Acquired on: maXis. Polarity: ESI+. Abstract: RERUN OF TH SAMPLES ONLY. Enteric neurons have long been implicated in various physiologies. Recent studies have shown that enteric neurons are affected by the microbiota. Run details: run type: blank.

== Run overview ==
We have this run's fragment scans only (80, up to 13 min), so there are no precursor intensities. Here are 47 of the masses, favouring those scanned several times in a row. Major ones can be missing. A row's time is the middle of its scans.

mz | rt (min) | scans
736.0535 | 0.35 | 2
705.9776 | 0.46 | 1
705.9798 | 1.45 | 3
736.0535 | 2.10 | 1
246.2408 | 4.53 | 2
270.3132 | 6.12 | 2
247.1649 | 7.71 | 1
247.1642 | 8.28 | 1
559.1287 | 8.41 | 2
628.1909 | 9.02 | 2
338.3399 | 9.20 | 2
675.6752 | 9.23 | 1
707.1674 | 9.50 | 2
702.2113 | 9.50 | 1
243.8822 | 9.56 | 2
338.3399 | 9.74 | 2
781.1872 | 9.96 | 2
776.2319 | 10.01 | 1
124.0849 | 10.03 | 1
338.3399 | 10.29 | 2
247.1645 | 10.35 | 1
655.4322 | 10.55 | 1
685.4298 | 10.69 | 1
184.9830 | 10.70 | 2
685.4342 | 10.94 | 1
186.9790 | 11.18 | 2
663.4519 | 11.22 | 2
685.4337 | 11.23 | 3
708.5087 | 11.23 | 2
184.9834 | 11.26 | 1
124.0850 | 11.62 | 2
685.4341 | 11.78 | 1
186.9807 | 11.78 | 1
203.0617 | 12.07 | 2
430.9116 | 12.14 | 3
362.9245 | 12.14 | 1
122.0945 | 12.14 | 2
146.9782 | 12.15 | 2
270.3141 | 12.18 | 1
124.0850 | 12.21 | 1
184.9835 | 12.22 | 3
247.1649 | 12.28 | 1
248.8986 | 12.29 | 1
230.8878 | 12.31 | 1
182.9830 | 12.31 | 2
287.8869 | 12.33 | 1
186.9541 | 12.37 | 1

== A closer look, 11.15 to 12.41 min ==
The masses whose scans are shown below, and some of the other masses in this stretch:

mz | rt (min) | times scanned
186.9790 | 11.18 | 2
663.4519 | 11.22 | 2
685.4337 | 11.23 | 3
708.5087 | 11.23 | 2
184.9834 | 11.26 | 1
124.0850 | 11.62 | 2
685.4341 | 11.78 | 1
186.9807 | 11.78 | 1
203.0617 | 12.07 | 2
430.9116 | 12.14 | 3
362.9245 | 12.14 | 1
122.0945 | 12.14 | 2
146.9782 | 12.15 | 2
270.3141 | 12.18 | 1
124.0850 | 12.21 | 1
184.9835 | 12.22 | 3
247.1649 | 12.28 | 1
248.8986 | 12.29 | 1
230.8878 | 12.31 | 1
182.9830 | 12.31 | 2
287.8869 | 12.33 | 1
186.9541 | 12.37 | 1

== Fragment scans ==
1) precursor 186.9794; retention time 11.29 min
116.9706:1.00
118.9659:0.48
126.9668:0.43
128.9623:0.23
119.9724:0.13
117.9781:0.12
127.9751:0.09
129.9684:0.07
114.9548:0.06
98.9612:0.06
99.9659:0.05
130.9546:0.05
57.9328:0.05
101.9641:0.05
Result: Likely inorganic or metal-containing ion.

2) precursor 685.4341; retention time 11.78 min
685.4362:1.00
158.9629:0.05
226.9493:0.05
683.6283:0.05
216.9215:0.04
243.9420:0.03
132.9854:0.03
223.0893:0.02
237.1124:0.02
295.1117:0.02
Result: Likely siloxane background ion. A better scan would help confirm this.

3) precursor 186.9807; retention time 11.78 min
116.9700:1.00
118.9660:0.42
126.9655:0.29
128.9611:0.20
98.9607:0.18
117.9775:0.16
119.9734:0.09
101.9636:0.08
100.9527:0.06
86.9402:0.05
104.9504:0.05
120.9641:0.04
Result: Likely inorganic or metal-containing ion.

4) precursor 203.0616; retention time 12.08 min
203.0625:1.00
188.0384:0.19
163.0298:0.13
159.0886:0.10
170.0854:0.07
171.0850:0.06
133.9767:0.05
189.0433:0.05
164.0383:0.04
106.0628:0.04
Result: Tentative composition C11H11N2S+. A better scan would help confirm this.
Candidates, with the chance of each: 1,6-dimethyl-[1,3]thiazolo[3,2-a]benzimidazole, Cc1ccc2c(c1)nc1scc(C)n12 as [M+H]+ (15%); 1,4-dimethyl-[1,3]thiazolo[3,2-a]benzimidazol-4-ium, Cc1csc2n1c1ccccc1[n+]2C as [M]+ (8%); Cc1ccc2nc3scc(C)n3c2c1 as [M+H]+ (in silico) (5%); other (72%)
Peak assignments: m/z 106.0628 C7H8N+ (C4H3NS lost); m/z 163.0298 C8H7N2S+ (C3H4 lost); m/z 203.0625 precursor

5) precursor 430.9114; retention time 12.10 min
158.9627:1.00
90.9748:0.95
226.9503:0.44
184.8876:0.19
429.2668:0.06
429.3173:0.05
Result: Likely salt cluster ion.

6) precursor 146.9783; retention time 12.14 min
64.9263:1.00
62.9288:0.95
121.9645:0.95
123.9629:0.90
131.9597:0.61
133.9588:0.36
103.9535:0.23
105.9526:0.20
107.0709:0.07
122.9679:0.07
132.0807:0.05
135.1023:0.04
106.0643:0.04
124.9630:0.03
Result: Likely inorganic or metal-containing ion.

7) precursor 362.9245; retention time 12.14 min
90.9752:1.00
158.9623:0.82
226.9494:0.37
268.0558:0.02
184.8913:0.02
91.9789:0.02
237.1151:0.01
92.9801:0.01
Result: Likely salt cluster ion.

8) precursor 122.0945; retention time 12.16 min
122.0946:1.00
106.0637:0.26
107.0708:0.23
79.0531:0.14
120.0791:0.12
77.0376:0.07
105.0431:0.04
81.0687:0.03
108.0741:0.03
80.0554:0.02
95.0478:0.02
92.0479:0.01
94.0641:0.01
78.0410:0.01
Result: Likely formula C8H11N ([M+H]+, ion C8H12N+).
Candidates for C8H11N [M+H]+, with the chance of each: 2,4,6-Trimethylpyridine, Cc1cc(C)nc(C)c1 (21%); 3,5-Xylidine, Cc1cc(C)cc(N)c1 (4%); 2,3-Xylidine, Cc1cccc(N)c1C (3%); 2,4-Dimethylaniline, Cc1ccc(N)c(C)c1 (3%); other (69%)
Peak assignments: m/z 77.0376 C6H5+ (C2H7N lost); m/z 79.0531 C6H7+ (C2H5N lost); m/z 81.0687 C6H9+ (C2H3N lost); m/z 92.0479 C6H6N+ (C2H6 lost); m/z 94.0641 C6H8N+ (C2H4 lost); m/z 106.0637 C7H8N+ (CH4 lost); m/z 122.0946 precursor

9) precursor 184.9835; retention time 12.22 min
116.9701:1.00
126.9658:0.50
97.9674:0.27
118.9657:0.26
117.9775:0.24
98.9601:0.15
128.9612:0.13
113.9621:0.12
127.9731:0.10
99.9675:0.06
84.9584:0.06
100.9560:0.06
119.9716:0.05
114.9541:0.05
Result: Likely inorganic or metal-containing ion.

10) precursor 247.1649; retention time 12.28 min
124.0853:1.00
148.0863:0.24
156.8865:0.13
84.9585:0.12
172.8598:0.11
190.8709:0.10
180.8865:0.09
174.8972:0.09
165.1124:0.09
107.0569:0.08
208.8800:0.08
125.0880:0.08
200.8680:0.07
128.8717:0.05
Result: Tentative composition C11H23N2O4+.

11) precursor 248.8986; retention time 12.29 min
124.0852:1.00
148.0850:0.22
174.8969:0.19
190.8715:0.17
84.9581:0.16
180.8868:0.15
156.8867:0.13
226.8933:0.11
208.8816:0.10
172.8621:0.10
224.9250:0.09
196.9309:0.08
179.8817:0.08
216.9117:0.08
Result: Likely inorganic or metal-containing ion.

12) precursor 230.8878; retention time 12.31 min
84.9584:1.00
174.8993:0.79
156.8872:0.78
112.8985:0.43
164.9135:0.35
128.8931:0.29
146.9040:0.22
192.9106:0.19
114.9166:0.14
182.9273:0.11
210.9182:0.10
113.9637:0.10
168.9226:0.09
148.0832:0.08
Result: Likely inorganic or metal-containing ion.

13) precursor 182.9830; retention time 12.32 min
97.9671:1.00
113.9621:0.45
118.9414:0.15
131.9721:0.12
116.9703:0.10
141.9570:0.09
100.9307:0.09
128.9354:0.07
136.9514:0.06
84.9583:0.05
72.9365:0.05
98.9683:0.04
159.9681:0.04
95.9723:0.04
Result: Likely inorganic or metal-containing ion.

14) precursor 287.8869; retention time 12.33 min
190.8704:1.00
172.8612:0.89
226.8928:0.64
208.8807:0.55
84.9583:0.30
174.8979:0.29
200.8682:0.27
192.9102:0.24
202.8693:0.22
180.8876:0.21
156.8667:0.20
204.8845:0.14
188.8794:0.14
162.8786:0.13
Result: Likely inorganic or metal-containing ion.

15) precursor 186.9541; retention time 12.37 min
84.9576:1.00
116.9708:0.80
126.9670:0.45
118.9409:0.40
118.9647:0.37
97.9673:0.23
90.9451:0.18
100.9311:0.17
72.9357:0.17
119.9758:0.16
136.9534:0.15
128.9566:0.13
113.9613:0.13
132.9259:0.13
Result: Likely inorganic or metal-containing ion.

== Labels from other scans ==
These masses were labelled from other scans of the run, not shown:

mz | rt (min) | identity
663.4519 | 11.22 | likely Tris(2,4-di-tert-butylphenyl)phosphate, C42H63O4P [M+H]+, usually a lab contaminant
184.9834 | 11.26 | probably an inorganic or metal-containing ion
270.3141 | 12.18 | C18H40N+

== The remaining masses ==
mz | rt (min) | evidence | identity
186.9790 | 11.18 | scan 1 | probably an inorganic or metal-containing ion
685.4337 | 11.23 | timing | probably [M+Na]+ of the molecule that gives 663.4519 (likely Tris(2,4-di-tert-butylphenyl)phosphate), usually a lab contaminant
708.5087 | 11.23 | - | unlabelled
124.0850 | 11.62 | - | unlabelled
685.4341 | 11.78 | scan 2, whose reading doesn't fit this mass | unlabelled
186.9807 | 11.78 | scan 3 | probably an inorganic or metal-containing ion
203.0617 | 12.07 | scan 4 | tentatively C11H11N2S+
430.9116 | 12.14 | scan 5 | probably a salt cluster ion
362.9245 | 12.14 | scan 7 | probably a salt cluster ion
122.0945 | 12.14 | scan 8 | probably C8H11N [M+H]+
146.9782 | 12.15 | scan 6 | probably an inorganic or metal-containing ion
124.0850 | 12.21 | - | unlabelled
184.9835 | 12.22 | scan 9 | probably an inorganic or metal-containing ion
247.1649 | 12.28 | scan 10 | tentatively C11H23N2O4+
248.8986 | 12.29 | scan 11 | probably an inorganic or metal-containing ion
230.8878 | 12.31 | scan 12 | probably an inorganic or metal-containing ion
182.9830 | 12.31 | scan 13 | probably an inorganic or metal-containing ion
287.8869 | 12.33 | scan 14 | probably an inorganic or metal-containing ion
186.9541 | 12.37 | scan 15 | probably an inorganic or metal-containing ion

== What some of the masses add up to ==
- At 11.22 min, 2 masses probably come from one molecule, likely Tris(2,4-di-tert-butylphenyl)phosphate (C42H63O4P), usually a lab contaminant: 663.4519 [M+H]+ and 685.4337 [M+Na]+.